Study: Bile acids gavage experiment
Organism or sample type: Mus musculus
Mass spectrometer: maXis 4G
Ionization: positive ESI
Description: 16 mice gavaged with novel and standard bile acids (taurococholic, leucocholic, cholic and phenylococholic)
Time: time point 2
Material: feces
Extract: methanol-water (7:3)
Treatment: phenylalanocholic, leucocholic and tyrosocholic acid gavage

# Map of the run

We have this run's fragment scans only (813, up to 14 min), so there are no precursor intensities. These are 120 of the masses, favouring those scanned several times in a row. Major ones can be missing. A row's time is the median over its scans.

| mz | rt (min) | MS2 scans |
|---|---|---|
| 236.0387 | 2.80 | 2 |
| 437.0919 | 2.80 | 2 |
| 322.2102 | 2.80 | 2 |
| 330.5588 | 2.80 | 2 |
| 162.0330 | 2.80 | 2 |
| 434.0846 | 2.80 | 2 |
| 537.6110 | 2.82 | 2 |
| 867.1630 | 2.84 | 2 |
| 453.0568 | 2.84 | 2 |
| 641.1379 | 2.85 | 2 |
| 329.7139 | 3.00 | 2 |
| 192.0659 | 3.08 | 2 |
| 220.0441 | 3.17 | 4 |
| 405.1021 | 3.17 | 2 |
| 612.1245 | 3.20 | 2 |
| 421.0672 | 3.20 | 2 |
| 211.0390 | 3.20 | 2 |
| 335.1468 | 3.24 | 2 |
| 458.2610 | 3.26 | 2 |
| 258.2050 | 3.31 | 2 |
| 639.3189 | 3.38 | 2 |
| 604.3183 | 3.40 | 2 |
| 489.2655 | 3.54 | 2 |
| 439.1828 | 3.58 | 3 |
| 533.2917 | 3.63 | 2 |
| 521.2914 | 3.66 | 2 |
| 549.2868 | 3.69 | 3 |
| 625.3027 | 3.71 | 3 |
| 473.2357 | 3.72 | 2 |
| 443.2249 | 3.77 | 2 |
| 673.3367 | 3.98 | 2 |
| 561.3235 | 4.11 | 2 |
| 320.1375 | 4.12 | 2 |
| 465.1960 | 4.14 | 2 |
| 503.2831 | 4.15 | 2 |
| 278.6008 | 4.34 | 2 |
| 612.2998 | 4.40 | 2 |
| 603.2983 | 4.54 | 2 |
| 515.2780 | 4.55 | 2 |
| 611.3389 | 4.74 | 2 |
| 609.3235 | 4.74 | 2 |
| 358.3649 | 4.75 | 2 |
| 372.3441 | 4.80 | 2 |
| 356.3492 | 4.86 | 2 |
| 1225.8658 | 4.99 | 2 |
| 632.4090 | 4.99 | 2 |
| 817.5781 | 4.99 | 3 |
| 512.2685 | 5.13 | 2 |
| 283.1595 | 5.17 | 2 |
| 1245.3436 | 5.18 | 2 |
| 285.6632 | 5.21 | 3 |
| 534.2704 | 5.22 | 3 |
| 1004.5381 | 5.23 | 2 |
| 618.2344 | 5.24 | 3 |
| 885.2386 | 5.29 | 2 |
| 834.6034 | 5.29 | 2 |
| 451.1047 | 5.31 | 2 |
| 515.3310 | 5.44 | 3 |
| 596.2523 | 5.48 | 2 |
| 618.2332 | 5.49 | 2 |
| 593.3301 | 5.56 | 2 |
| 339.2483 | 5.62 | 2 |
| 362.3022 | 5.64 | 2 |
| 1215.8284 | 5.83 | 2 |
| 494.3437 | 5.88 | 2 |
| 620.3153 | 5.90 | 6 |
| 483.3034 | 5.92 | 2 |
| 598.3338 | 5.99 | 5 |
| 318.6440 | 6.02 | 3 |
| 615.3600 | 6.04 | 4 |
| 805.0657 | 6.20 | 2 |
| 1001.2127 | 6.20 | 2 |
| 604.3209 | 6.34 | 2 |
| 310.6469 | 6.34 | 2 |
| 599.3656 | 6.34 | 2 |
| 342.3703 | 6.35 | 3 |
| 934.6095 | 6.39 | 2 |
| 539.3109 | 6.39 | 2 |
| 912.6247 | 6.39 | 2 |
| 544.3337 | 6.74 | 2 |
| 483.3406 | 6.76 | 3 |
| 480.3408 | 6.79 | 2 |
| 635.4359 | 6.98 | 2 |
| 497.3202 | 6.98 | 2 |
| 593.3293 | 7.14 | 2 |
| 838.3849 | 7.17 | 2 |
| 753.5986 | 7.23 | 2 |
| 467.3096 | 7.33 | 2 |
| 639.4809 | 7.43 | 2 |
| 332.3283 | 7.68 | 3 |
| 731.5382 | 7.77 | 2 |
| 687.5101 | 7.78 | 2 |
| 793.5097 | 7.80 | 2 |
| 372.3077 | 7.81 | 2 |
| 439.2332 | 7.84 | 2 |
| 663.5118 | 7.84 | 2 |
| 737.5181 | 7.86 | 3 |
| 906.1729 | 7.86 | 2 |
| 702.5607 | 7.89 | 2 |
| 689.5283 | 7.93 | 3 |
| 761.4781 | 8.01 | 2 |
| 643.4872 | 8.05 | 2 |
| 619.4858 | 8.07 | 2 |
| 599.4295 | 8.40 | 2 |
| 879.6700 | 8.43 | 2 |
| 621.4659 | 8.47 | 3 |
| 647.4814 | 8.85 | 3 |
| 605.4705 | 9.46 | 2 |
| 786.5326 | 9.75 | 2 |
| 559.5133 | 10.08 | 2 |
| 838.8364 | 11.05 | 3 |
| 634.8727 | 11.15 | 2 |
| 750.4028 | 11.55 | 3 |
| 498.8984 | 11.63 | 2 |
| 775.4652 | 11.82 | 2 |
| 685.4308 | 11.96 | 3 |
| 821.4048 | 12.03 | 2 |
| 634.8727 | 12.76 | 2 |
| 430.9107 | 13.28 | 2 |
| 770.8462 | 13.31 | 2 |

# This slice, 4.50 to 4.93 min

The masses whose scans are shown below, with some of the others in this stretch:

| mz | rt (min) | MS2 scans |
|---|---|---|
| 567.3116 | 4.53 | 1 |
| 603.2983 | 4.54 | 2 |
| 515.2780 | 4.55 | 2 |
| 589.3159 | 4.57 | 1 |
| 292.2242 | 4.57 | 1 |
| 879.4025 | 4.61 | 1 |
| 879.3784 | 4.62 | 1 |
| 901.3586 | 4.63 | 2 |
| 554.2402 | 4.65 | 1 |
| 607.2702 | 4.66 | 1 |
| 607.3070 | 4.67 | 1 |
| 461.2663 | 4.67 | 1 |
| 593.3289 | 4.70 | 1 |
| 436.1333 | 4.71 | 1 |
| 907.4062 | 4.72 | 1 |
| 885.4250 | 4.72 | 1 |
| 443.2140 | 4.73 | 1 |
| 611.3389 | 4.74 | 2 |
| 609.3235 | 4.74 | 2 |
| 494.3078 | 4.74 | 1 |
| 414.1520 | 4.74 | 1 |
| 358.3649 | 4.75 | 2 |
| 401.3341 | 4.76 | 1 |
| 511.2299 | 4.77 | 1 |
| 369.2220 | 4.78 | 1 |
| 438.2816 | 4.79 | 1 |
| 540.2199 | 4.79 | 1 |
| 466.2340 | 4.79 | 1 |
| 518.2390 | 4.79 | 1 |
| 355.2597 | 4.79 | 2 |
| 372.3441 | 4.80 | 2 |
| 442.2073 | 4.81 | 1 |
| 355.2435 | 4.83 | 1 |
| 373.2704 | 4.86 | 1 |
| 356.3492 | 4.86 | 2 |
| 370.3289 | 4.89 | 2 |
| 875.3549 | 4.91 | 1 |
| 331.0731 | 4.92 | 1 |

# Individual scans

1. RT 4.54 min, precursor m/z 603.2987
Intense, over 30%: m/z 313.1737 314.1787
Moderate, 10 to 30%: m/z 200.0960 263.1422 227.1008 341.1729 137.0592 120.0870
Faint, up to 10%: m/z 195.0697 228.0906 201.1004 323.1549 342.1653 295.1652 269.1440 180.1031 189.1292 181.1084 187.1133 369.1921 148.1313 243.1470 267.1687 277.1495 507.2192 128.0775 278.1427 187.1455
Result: Ion C30H43N4O9+, likely [M+H]+ of C30H42N4O9; structure open. This scan alone may not settle the call. Confidence 0.87.
Peak assignments: 137.0592 C8H9O2+ | 180.1031 C10H14NO2+ | 187.1133 C13H15O+ | 187.1455 C9H19N2O2+ | 200.0960 C12H12N2O+• | 269.1440 C8H21N4O6+ | 277.1495 C10H21N4O5+ | 295.1652 C15H23N2O4+ | 342.1653 C15H24N3O6+

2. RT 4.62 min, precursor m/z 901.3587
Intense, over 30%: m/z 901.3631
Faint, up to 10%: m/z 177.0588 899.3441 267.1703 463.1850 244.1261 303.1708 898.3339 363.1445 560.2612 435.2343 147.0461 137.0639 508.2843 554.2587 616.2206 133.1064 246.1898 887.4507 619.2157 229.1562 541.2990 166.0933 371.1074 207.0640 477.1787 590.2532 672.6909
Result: Ion formula probably C48H54N4NaO12+. Another ion of the same compound would help confirm this. Confidence 0.72.
Peak assignments: 244.1261 C8H19N3NaO4+ | 901.3631 C48H54N4NaO12+ (precursor)

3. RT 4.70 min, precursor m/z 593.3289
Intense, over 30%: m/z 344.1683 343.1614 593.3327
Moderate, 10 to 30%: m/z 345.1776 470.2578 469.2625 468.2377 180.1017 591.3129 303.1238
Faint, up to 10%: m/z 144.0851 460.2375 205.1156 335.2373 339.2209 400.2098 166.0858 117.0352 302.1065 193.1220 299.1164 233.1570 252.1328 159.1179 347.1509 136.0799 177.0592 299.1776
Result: Ion C33H45N4O6+, likely [M+H]+ of C33H44N4O6; structure open. Confidence 0.89. Class: Tetrapyrroles and derivatives.
Structure candidates for C33H44N4O6 [M+H]+, most likely first: Urobilinogen, CCC1=C(C)C(Cc2[nH]c(Cc3[nH]c(CC4NC(=O)C(C)=C4CC)c(C)c3CCC(=O)O)c(CCC(=O)O)c2C)NC1=O (0.47) | not listed (0.53)
Peak assignments: 159.1179 C12H15+ | 166.0858 C9H12NO2+ | 180.1017 C10H14NO2+ | 193.1220 C12H17O2+ | 335.2373 C24H31O+ | 339.2209 C20H27N4O+ | 343.1614 C14H23N4O6+ | 344.1683 C14H24N4O6+• | 345.1776 C14H25N4O6+ | 460.2375 C31H30N3O+ | 468.2377 C27H34NO6+ | 593.3327 C33H45N4O6+ (precursor)

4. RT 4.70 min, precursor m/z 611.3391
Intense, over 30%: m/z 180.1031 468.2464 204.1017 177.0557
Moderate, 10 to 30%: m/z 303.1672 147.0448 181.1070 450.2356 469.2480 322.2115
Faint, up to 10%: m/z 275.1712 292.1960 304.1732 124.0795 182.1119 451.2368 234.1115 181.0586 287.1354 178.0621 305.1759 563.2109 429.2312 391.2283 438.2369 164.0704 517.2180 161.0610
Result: Ion C33H47N4O7+, likely [M+H]+ of C33H46N4O7; structure open. This scan alone may not settle the call. Confidence 0.71.
Peak assignments: 147.0448 C9H7O2+ | 177.0557 C10H9O3+ | 178.0621 C8H8N3O2+ | 180.1031 C10H14NO2+ | 204.1017 C12H14NO2+ | 275.1712 C11H23N4O4+ | 287.1354 C11H19N4O5+ | 303.1672 C12H23N4O5+ | 322.2115 C17H28N3O3+ | 450.2356 C23H34N2O7+• | 468.2464 C26H34N3O5+

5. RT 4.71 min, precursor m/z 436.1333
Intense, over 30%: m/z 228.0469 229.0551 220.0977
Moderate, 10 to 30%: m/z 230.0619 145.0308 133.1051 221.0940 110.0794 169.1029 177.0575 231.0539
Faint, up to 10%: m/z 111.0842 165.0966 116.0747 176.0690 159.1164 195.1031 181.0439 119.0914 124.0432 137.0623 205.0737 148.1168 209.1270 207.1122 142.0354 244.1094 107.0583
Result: Ion C22H23NNaO7+, likely [M+Na]+ of C22H23NO7; structure open. Another ion of the same compound would help confirm this. Confidence 0.74.
Peak assignments: 142.0354 C2H8NO6+ | 159.1164 C12H15+ | 176.0690 C8H11NNaO2+ | 177.0575 C13H7N+• | 195.1031 C11H15O3+ | 220.0977 C12H14NO3+ | 221.0940 C14H14NaO+ | 228.0469 C7H11NNaO6+ | 231.0539 C12H9NO4+• | 244.1094 C16H15NNa+

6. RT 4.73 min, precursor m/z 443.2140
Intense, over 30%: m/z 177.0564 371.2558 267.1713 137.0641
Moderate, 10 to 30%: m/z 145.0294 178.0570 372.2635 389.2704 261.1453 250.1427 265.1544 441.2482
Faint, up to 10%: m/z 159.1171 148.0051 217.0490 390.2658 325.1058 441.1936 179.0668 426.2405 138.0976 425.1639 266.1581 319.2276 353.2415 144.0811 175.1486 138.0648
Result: Ion formula probably C24H31N2O6+. Confidence 0.59.
Peak assignments: 144.0811 C10H10N+ | 145.0294 C9H5O2+ | 159.1171 C12H15+ | 175.1486 C13H19+ | 177.0564 C13H7N+• | 179.0668 C5H11N2O5+ | 217.0490 C12H9O4+ | 250.1427 C14H20NO3+ | 261.1453 C11H21N2O5+ | 265.1544 C14H21N2O3+ | 267.1713 C14H23N2O3+ | 325.1058 C19H17O5+

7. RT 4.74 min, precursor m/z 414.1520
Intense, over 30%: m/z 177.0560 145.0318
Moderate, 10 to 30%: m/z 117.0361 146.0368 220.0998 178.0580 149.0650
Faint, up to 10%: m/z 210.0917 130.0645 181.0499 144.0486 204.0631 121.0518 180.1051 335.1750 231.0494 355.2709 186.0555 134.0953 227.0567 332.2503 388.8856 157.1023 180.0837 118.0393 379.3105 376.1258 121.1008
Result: Appears at about the same time as scan 5, and the two masses fit one molecule, C22H23NO7, as [M+Na]+ there and [M+H]+ here. So this ion is probably C22H24NO7+.
Peak assignments: 121.1008 C9H13+ | 130.0645 C9H8N+ | 157.1023 C12H13+ | 177.0560 C10H9O3+ | 181.0499 C9H9O4+ | 186.0555 C11H8NO2+ | 210.0917 C14H12NO+ | 227.0567 C10H11O6+ | 231.0494 C9H11O7+

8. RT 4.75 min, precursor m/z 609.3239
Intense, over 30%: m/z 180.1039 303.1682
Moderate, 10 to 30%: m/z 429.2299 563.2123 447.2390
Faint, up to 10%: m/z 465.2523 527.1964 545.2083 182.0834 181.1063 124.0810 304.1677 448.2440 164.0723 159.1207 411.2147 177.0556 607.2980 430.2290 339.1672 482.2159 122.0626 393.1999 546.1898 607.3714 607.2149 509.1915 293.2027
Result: Ion formula probably C33H45N4O7+. This scan alone may not settle the call. Much of the strong signal is not assigned to this ion.

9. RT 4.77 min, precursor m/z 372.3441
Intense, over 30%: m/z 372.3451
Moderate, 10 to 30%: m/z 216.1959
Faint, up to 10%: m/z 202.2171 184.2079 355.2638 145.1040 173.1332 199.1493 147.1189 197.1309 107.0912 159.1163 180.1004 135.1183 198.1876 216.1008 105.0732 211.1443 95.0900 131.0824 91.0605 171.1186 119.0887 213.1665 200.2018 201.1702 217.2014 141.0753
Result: Ion formula probably C22H46NO3+. This scan alone may not settle the call.

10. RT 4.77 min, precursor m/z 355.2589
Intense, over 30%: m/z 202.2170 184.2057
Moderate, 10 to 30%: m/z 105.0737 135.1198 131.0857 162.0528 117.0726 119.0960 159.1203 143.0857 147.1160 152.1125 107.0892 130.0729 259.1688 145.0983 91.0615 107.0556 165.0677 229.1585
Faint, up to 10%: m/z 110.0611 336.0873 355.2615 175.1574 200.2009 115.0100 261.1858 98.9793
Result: Ion formula probably C24H35O2+. This scan alone may not settle the call. Much of the strong signal is not assigned to this ion.

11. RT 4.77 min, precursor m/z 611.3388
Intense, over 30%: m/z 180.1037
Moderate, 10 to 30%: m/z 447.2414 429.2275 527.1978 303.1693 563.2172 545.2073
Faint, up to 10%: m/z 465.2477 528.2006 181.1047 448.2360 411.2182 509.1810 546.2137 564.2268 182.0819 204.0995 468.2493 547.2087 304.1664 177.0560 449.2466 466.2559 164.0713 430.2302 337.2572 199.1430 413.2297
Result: Ion formula probably C33H47N4O7+. This scan alone may not settle the call.

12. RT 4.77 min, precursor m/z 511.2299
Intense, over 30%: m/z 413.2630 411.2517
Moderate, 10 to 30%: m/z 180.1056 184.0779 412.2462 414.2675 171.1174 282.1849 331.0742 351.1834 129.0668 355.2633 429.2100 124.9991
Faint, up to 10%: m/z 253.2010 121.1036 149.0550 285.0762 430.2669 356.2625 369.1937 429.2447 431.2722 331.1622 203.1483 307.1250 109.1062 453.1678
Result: Ion formula probably C24H40NaO8S+.

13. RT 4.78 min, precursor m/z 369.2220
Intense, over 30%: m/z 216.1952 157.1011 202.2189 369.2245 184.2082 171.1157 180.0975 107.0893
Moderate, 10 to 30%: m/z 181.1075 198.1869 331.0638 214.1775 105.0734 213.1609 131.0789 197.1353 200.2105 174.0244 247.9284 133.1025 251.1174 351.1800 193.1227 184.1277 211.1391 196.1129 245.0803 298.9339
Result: Ion formula probably C20H33O6+. This scan alone may not settle the call. Much of the strong signal is not assigned to this ion.

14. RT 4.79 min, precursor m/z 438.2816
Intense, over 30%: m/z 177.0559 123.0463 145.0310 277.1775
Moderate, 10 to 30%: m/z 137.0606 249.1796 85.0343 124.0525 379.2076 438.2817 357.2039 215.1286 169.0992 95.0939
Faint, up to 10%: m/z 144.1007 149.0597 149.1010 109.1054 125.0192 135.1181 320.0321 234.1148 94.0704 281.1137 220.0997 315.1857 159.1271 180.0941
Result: Ion formula probably C24H40NO6+.

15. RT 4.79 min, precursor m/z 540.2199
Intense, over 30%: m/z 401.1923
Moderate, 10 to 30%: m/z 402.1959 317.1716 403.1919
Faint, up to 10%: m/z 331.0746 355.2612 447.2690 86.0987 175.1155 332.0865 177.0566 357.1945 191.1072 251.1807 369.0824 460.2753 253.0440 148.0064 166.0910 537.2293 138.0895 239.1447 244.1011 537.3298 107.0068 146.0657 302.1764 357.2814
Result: Ion C24H39NNaO9S+, likely [M+Na]+ of C24H39NO9S; structure open. Another ion of the same compound would help confirm this. Confidence 0.76.
Peak assignments: 175.1155 C9H19OS+ | 191.1072 C12H15O2+ | 317.1716 C17H26NaO4+ | 355.2612 C22H36NaO2+ | 357.1945 C15H33O7S+ | 401.1923 C21H30NaO6+

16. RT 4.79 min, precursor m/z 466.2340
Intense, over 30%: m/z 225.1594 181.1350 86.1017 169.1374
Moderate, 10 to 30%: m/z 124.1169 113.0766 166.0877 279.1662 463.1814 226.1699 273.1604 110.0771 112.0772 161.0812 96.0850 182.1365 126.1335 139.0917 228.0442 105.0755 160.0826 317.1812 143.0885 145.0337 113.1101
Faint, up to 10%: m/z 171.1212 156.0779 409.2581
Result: Ion formula probably C23H36N3O5S+. This scan alone may not settle the call.

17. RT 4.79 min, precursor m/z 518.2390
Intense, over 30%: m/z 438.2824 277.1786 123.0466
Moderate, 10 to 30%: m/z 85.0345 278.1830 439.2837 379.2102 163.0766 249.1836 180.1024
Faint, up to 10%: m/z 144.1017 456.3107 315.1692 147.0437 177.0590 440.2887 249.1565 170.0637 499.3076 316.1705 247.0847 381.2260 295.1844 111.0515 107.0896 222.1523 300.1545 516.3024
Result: Appears at about the same time as scan 15, and the two masses fit one molecule, C24H39NO9S, as [M+Na]+ there and [M+H]+ here. That would make the ion C24H40NO9S+.
Structure candidates for C24H39NO9S [M+H]+, most likely first: C[N+](C)(C)CC(CC(=O)[O-])OC(=O)CCCCCCCCCCc1cc(O)cc(OS(=O)(=O)O)c1 (in silico) (0.22) | not listed (0.78)
Peak assignments: 123.0466 C4H11O2S+ | 144.1017 C7H14NO2+ | 147.0437 C9H7O2+ | 163.0766 C10H11O2+ | 170.0637 C8H12NOS+ | 177.0590 C7H13O3S+ | 180.1024 C10H14NO2+ | 222.1523 C10H24NO2S+ | 249.1836 C16H25O2+ | 277.1786 C17H25O3+ | 379.2102 C21H31O6+ | 381.2260 C21H33O6+ | 438.2824 C24H40NO6+ (loss of SO3)

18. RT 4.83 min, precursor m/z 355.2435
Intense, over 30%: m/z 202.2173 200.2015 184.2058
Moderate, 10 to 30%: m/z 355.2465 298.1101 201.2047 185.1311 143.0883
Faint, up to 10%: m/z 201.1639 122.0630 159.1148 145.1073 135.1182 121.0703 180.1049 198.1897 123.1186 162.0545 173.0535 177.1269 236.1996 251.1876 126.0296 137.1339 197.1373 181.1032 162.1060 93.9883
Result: Ion formula C18H36NaO5+; adduct and structure open. Another ion of the same compound would help confirm this. Much of the strong signal is not assigned to this ion.

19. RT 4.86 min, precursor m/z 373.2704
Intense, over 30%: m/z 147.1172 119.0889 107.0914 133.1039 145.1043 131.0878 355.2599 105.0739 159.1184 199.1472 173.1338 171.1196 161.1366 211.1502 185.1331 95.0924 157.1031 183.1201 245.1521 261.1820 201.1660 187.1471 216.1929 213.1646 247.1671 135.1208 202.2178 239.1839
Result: Ion formula C24H37O3+; adduct and structure open. Much of the strong signal is not assigned to this ion.

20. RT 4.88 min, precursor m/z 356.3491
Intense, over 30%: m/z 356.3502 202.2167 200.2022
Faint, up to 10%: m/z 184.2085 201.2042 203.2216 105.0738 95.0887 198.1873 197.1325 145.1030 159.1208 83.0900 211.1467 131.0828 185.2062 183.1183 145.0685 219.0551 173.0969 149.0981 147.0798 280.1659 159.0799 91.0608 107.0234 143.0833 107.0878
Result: Ion formula probably C22H46NO2+. This scan alone may not settle the call. Confidence 0.88.
Peak assignments: 200.2022 C12H26NO+ | 202.2167 C12H28NO+ | 356.3502 C22H46NO2+ (precursor)

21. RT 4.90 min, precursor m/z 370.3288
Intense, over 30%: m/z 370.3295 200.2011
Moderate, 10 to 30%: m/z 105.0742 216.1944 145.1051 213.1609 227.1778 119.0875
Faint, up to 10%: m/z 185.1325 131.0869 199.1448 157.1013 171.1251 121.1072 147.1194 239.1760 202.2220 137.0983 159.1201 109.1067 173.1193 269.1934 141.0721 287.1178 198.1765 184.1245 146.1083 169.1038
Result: Ion formula probably C22H44NO3+.

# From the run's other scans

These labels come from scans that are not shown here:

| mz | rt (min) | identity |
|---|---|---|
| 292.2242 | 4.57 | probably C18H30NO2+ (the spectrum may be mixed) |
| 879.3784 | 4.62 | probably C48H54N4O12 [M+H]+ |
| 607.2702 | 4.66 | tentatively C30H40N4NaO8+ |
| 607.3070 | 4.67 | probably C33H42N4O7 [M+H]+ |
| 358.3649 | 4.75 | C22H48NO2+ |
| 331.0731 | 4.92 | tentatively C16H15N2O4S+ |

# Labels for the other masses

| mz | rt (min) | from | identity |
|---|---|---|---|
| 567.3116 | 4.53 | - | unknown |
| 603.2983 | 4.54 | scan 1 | probably C30H42N4O9 [M+H]+ |
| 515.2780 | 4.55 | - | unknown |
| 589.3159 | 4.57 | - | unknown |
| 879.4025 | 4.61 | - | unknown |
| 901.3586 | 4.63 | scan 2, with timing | probably [M+Na]+ of the molecule that gives 879.3784 (C48H54N4O12) |
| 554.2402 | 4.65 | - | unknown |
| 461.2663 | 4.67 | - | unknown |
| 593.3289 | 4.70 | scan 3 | probably C33H44N4O6 [M+H]+ |
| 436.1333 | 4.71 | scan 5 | probably C22H23NO7 [M+Na]+ |
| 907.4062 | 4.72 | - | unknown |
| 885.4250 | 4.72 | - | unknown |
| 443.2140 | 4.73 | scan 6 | tentatively C24H31N2O6+ |
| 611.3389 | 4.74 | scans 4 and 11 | probably C33H46N4O7 [M+H]+ |
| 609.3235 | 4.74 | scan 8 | tentatively C33H45N4O7+ (the spectrum may be mixed) |
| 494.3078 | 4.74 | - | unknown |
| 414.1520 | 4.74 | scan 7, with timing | probably [M+H]+ of the molecule that gives 436.1333 (C22H23NO7) |
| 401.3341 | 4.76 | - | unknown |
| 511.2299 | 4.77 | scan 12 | tentatively C24H40NaO8S+ |
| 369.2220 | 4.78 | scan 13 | tentatively C20H33O6+ (the spectrum may be mixed) |
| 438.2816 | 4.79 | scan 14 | tentatively C24H40NO6+ |
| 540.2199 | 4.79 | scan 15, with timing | probably [M+Na]+ of the molecule that gives 518.2390 (C24H39NO9S) |
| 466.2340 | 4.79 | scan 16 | tentatively C23H36N3O5S+ |
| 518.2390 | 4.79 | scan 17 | probably C24H39NO9S [M+H]+ |
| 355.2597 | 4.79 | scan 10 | tentatively C24H35O2+ (the spectrum may be mixed) |
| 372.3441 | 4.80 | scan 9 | tentatively C22H46NO3+ |
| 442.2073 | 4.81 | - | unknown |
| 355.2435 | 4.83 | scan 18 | probably C18H36NaO5+ (the spectrum may be mixed) |
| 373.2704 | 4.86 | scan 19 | probably C24H37O3+ (the spectrum may be mixed) |
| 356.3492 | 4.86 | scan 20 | tentatively C22H46NO2+ |
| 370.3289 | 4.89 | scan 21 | tentatively C22H44NO3+ |
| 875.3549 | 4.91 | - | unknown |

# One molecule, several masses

- At 4.62 min, 2 masses probably come from one molecule, C48H54N4O12: 879.3784 [M+H]+ and 901.3586 [M+Na]+.
- At 4.71 min, 2 masses probably come from one molecule, C22H23NO7: 436.1333 [M+Na]+ and 414.1520 [M+H]+.
- At 4.79 min, 2 masses probably come from one molecule, C24H39NO9S: 518.2390 [M+H]+ and 540.2199 [M+Na]+.